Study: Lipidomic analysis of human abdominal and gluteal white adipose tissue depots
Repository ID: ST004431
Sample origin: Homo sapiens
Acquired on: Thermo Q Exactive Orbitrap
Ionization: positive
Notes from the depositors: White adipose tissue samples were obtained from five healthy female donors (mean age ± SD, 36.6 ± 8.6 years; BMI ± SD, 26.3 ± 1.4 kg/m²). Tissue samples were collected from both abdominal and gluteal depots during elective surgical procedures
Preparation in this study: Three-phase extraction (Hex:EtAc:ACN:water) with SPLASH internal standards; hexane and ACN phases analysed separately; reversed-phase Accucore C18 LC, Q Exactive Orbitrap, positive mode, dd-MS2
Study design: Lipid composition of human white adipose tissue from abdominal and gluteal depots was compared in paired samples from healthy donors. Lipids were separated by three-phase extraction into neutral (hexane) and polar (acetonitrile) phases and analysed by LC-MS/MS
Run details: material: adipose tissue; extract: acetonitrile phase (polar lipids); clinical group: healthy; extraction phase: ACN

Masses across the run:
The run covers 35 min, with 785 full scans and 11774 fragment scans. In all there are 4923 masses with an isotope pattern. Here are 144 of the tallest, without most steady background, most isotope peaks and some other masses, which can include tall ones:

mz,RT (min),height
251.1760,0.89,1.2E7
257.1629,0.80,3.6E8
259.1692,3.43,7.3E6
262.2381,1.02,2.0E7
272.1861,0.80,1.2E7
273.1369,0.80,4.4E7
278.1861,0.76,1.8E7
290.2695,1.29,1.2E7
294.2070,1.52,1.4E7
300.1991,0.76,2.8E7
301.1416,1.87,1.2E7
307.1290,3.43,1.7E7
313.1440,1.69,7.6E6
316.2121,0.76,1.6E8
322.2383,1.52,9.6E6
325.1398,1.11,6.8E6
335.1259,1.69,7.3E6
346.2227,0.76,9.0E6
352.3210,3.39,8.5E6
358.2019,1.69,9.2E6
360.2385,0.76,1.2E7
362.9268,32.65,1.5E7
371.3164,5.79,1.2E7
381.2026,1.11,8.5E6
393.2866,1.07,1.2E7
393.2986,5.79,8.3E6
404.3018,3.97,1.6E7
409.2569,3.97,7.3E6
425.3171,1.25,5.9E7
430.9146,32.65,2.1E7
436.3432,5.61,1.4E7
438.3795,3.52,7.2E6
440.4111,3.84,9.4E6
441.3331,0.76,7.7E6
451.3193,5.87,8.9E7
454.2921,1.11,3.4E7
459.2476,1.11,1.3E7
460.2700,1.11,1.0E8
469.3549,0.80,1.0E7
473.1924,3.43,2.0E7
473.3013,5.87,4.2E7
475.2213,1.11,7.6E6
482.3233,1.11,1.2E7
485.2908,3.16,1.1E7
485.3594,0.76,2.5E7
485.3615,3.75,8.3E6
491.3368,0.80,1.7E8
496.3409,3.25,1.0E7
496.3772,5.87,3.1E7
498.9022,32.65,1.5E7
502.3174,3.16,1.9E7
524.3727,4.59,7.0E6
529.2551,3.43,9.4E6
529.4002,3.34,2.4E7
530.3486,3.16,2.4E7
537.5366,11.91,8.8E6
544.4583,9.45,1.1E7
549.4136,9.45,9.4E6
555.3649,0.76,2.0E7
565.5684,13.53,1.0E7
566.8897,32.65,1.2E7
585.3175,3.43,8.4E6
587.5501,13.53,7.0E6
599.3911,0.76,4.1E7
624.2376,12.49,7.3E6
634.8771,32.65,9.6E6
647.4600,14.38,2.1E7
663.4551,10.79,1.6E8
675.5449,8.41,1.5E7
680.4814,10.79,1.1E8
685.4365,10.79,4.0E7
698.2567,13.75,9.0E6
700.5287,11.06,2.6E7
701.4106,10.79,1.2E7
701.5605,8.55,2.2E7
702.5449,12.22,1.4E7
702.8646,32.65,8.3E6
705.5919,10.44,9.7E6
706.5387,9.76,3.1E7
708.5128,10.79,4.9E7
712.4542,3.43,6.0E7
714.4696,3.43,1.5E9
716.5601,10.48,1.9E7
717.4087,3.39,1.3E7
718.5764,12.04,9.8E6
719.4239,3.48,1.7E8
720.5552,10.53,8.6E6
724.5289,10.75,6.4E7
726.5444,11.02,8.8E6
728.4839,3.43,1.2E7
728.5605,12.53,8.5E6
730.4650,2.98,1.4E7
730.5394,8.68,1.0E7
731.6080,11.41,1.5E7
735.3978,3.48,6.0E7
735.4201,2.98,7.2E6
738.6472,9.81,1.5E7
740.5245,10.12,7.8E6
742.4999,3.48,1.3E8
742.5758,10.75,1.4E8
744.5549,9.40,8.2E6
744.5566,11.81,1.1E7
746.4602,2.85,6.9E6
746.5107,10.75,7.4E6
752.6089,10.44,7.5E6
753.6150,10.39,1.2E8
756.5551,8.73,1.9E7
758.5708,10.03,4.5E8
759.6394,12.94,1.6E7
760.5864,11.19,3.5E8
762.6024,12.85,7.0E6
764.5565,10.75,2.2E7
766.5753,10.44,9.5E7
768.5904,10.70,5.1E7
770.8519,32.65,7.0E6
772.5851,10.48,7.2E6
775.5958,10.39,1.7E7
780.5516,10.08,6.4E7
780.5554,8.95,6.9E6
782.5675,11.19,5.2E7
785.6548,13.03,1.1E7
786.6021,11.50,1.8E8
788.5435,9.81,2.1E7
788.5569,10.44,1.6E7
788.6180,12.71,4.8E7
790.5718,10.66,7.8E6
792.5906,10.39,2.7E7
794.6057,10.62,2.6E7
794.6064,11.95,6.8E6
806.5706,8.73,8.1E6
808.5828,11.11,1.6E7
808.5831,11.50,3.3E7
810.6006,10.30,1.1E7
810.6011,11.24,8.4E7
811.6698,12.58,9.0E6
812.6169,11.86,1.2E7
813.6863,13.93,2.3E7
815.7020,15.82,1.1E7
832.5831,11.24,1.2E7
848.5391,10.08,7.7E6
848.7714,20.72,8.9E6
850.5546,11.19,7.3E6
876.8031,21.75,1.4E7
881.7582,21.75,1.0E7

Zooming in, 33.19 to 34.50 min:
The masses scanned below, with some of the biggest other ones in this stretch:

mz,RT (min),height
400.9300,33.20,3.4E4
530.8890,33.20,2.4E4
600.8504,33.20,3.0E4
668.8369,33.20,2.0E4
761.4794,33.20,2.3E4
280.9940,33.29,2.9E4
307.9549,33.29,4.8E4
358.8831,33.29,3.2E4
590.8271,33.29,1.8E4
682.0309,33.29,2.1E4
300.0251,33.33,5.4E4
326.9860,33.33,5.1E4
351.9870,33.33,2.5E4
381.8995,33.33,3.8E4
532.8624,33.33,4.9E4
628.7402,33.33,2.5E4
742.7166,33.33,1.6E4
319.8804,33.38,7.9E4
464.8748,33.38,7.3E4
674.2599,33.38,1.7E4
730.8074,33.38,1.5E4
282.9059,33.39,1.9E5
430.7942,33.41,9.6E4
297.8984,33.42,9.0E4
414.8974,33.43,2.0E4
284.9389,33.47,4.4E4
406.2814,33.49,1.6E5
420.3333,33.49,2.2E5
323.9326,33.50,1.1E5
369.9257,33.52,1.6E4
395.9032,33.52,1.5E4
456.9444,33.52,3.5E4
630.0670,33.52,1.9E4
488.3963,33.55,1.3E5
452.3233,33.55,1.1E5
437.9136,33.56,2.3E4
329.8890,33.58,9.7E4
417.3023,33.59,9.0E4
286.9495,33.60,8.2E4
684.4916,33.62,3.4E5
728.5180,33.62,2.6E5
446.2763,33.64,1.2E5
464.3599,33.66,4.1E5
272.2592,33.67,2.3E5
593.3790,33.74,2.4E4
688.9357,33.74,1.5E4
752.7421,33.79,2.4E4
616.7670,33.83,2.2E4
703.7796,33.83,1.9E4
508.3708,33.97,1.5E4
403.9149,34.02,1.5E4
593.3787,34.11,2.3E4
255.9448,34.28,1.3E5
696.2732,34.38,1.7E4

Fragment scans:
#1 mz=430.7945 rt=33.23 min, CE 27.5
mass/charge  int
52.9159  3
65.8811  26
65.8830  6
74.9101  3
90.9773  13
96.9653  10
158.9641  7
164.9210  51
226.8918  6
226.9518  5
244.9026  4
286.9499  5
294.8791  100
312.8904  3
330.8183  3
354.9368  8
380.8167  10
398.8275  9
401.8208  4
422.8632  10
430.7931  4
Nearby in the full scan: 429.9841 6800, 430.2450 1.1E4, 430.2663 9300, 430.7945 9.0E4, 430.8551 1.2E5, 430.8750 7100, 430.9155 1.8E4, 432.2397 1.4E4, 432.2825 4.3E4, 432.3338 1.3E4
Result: Likely inorganic or metal-containing ion. Confidence 0.80. The spectrum may be mixed.

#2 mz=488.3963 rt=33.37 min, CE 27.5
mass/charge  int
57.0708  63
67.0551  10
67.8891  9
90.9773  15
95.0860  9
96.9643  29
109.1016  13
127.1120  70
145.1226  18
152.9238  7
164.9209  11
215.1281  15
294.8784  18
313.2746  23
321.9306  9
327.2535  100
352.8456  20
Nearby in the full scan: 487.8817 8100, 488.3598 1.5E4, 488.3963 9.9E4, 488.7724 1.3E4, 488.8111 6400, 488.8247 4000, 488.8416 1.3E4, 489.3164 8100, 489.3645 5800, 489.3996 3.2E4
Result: Tentative composition C27H54NO6+.

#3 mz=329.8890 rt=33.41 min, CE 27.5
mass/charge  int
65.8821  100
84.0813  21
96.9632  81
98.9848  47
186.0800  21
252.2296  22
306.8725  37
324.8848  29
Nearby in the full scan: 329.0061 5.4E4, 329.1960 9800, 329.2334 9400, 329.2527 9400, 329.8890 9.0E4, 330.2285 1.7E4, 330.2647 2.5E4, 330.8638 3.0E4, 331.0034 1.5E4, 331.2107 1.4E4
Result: Likely inorganic or metal-containing ion. Confidence 0.65.

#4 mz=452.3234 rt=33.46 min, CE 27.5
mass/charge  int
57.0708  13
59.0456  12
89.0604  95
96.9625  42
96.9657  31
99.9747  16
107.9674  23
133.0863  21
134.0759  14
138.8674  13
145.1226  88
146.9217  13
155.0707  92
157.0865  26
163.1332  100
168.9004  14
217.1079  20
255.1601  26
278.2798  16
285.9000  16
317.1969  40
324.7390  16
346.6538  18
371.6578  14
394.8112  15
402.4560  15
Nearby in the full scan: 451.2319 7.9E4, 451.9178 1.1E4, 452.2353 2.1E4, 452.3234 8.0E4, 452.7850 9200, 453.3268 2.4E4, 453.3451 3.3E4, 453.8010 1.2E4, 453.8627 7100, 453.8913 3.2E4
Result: [M+NH4]+ of C22H42O8; best candidate, uncertain: Bis[2-(2-butoxyethoxy)ethyl] hexandioate, CCCCOCCOCCOC(=O)CCCCC(=O)OCCOCCOCCCC. A better scan would help confirm this. Confidence 0.67.
Structure candidates for C22H42O8 [M+NH4]+, most likely first:
  Bis[2-(2-butoxyethoxy)ethyl] hexandioate, CCCCOCCOCCOC(=O)CCCCC(=O)OCCOCCOCCCC: 67%
  none of these: 33%

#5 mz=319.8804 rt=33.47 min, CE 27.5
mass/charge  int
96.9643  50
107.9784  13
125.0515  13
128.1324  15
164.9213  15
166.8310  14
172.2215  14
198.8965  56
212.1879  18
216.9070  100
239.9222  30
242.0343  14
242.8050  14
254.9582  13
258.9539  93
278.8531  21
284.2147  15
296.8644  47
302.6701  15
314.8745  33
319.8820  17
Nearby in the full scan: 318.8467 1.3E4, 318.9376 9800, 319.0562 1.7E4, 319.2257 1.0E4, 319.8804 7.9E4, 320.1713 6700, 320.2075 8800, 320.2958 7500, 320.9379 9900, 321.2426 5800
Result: Likely inorganic or metal-containing ion. Confidence 0.80.

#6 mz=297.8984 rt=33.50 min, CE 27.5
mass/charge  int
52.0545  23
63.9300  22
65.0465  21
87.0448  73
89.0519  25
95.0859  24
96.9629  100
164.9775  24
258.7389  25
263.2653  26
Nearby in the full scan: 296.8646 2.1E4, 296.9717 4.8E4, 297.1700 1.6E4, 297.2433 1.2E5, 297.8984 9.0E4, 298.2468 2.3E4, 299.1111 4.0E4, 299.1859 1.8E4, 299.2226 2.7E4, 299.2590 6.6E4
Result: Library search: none. No formula scored well. Fragments with one fitting formula: 95.0859 C7H11+, 87.0448 C4H7O2+. The spectrum may be mixed.

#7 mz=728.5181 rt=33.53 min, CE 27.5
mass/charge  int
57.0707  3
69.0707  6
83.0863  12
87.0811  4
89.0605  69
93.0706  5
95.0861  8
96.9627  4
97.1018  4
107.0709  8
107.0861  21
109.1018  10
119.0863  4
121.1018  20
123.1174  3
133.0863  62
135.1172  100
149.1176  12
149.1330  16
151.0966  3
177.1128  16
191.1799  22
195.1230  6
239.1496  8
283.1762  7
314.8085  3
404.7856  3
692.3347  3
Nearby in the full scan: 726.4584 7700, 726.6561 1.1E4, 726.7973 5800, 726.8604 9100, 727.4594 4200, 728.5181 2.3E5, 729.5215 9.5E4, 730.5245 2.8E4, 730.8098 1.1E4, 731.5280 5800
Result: Tentative composition C36H74NO13+. This spectrum alone may not be enough to confirm it. Confidence 0.81.
Structure candidates for C36H70O13 [M+NH4]+, most likely first:
  CCCCCCCCCC(=O)OCCOCCOCCOCCOCCOCCOCCOCCOCCOCCOC(=O)CCCCC: 12%
  CCCCC(CC)C(=O)OCCOCCOCCOCCOCCOCCOCCOCCOCCOCCOC(=O)C(CC)CCCC: 8%
  CCCCCCCC(=O)OCCOCCOCCOCCOCCOCCOCCOCCOCCOCCOC(=O)C(CC)CCCC: 4%
  none of these: 76%

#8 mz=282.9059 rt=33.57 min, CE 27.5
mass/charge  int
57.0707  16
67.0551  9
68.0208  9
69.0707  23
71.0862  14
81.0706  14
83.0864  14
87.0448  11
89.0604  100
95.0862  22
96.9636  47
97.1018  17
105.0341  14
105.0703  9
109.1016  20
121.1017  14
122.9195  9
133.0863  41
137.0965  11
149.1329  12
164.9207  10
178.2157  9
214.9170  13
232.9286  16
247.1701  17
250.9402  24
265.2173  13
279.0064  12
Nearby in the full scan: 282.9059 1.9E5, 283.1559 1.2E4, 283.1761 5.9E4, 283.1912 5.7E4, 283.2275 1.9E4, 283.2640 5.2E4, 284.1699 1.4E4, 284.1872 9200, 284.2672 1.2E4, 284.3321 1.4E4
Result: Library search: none. No formula scored well. Fragments with one fitting formula: 81.0706 C6H9+. The spectrum may be mixed.

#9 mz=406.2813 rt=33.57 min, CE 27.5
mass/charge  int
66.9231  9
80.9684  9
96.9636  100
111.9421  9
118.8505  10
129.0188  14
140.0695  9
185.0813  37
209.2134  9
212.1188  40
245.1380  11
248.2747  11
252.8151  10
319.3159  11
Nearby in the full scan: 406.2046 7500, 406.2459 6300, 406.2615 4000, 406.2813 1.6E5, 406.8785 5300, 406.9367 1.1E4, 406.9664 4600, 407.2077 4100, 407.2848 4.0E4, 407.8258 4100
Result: Composition C20H40NO7+; not identified further. A better scan would help confirm this. Much of the strong signal is not assigned to this ion.

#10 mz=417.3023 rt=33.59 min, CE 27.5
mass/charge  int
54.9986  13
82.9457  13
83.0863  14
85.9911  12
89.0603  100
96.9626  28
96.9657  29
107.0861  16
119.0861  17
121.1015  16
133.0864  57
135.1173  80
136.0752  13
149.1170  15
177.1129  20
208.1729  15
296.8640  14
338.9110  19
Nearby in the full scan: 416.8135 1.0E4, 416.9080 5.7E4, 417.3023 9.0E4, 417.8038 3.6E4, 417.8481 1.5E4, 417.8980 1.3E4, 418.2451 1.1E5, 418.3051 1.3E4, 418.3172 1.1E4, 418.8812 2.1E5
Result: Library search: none. No formula scored well. Fragments with one fitting formula: 135.1173 C10H15+, 133.0864 C6H13O3+, 119.0861 C9H11+, 107.0861 C8H11+, 89.0603 C4H9O2+.

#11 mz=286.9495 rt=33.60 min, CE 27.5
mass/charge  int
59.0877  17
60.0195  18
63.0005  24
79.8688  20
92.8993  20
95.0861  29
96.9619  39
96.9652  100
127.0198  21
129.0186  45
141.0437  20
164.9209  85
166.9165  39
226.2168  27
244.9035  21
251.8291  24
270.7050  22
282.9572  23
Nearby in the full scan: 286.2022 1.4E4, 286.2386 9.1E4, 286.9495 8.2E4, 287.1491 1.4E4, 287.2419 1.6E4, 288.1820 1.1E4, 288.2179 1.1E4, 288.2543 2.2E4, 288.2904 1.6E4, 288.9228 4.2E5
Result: Likely inorganic or metal-containing ion. Confidence 0.65. The spectrum may be mixed.

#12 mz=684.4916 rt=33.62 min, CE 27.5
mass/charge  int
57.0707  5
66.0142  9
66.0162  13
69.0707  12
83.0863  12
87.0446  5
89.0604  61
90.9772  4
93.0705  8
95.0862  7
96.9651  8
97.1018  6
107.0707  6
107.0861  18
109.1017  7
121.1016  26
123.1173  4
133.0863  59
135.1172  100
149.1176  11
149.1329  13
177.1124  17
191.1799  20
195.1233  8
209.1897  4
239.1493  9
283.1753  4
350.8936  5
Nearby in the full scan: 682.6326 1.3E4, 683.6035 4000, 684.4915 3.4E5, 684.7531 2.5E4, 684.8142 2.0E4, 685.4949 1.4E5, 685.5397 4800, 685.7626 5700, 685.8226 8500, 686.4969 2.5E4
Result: Peaks explained: 135.1172 C10H15+, 89.0604 C4H9O2+. Tentative composition C34H70NO12+. Confidence 0.70.
Structure candidates for C34H66O12 [M+NH4]+, most likely first:
  CC(C)CC(C)(C#CC(C)(CC(C)C)OCCOCCOCCOCCOCCO)OCCOCCOCCOCCOCCO: 21%
  none of these: 79%

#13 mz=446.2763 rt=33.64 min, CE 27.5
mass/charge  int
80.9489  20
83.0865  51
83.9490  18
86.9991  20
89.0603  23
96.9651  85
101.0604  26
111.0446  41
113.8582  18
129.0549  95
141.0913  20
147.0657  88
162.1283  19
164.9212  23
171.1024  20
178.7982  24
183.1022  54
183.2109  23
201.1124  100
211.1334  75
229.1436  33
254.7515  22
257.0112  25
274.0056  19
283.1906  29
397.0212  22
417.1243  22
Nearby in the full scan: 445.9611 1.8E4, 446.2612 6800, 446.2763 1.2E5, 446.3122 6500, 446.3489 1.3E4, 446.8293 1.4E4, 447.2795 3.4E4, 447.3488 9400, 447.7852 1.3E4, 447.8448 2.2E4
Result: Likely formula C22H36O8 ([M+NH4]+, ion C22H40NO8+). Confidence 0.77.
Structure candidates for C22H36O8 [M+NH4]+, most likely first:
  O=C1CCCCC(=O)OCCCCOC(=O)CCCCC(=O)OCCCCCCO1 (in silico): 10%
  CC1(C)COC(=O)CCCCC(=O)OCC(C)(C)COC(=O)CCCCC(=O)OC1: 6%
  none of these: 84%

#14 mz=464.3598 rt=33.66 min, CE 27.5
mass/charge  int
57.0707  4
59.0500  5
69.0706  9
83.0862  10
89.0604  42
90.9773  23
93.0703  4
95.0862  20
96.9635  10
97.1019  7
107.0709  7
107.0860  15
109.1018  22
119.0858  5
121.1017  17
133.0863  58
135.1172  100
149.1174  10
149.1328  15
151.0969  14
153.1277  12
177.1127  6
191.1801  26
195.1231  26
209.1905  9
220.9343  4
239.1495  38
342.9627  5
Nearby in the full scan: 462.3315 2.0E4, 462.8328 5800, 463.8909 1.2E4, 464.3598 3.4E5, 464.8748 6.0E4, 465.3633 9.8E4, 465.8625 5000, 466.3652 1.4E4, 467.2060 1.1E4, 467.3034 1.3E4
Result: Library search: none. Formula candidates: C24H50NO7+ 0.60. If right, neutral C24H46O7, [M+NH4]+. If C24H50NO7+: fragment formulas: 239.1495 C10H23O6+, 195.1231 C8H19O5+, 191.1801 C14H23+, 135.1172 C10H15+, 109.1018 C8H13+, 95.0862 C7H11+.

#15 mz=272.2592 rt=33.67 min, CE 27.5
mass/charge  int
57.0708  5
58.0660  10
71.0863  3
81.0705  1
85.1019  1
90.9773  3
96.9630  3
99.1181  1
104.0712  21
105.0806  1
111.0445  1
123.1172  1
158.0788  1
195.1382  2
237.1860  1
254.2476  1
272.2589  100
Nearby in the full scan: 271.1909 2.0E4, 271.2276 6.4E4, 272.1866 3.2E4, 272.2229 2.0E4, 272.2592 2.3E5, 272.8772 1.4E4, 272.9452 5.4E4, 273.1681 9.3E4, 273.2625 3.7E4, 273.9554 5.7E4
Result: Peaks explained: 104.0712 C4H10NO2+, 71.0863 C5H11+, 58.0660 C3H8N+, 57.0708 C4H9+. [M+H]+ of C16H33NO2; probably 2-(Dodecyldimethylammonio)acetate, CCCCCCCCCCCC[N+](C)(C)CC(=O)[O-] or a near isomer. Confidence 0.72.

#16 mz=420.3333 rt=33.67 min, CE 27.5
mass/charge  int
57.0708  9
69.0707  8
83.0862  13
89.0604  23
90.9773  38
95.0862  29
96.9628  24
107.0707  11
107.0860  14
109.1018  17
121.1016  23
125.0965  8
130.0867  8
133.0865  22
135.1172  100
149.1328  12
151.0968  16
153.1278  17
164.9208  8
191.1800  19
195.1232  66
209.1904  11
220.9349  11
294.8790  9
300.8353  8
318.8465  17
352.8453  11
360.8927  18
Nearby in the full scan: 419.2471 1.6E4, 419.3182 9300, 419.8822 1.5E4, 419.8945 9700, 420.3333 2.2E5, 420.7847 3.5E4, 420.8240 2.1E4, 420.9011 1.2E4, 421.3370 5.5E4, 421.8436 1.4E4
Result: Likely formula C22H42O6 ([M+NH4]+, ion C22H46NO6+). A better scan would help confirm this. Confidence 0.85.

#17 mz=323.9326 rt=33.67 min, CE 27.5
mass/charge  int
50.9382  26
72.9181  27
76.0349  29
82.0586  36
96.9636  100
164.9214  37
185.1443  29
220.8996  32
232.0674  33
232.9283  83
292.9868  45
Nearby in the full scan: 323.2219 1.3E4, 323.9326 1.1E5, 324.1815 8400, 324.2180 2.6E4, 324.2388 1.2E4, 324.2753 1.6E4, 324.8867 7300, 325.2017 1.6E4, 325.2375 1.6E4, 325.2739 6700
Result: Likely inorganic or metal-containing ion. Confidence 0.65.

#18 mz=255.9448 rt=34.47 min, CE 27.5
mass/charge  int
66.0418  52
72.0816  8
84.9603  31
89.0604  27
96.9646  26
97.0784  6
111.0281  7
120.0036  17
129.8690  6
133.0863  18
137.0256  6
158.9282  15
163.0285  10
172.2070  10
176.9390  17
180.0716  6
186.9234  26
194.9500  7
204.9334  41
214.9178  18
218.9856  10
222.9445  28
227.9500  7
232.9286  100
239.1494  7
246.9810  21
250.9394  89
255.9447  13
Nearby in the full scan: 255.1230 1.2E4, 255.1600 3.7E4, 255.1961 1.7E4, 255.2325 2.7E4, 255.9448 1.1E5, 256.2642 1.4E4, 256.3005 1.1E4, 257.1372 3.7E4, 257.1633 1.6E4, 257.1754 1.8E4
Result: Likely inorganic or metal-containing ion. Confidence 0.80.

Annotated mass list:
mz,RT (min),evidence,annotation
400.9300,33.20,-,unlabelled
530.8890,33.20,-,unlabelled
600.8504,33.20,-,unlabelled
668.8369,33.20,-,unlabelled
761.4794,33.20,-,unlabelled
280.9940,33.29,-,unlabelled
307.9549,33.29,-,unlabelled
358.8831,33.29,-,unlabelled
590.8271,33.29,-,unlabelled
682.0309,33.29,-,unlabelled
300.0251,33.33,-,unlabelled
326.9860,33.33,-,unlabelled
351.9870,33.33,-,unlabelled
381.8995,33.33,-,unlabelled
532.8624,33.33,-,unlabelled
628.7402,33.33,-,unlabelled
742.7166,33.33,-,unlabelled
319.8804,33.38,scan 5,probably an inorganic or metal-containing ion
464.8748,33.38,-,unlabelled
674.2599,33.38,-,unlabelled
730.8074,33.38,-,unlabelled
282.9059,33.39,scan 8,unlabelled
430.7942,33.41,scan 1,probably an inorganic or metal-containing ion
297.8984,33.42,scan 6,unlabelled
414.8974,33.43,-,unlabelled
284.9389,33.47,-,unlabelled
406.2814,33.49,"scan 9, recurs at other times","probably C20H40NO7+ (the spectrum may be mixed) (perhaps background, or a peak's tail)"
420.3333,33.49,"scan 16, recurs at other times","probably C22H42O6 [M+NH4]+ (perhaps background, or a peak's tail)"
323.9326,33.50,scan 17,probably an inorganic or metal-containing ion
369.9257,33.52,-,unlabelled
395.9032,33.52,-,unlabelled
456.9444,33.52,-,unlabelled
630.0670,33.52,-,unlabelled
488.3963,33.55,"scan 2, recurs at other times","tentatively C27H54NO6+ (perhaps background, or a peak's tail)"
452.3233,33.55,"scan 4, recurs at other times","tentatively Bis[2-(2-butoxyethoxy)ethyl] hexandioate, C22H42O8 [M+NH4]+, usually a lab contaminant (perhaps background, or a peak's tail)"
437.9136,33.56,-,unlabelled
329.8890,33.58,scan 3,probably an inorganic or metal-containing ion
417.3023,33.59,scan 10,unlabelled
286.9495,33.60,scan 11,probably an inorganic or metal-containing ion
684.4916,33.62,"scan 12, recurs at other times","tentatively C34H70NO12+ (perhaps background, or a peak's tail)"
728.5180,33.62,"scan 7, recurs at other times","tentatively C36H74NO13+ (perhaps background, or a peak's tail)"
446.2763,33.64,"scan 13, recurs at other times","probably C22H36O8 [M+NH4]+ (perhaps background, or a peak's tail)"
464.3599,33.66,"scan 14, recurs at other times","unlabelled (perhaps background, or a peak's tail)"
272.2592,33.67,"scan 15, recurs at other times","likely 2-(Dodecyldimethylammonio)acetate or an isomer, C16H33NO2 [M+H]+, usually a lab contaminant (perhaps background, or a peak's tail)"
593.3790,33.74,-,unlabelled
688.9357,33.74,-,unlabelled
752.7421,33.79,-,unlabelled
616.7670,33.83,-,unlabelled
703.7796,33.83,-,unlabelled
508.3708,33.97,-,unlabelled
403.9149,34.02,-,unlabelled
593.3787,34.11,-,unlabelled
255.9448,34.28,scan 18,probably an inorganic or metal-containing ion
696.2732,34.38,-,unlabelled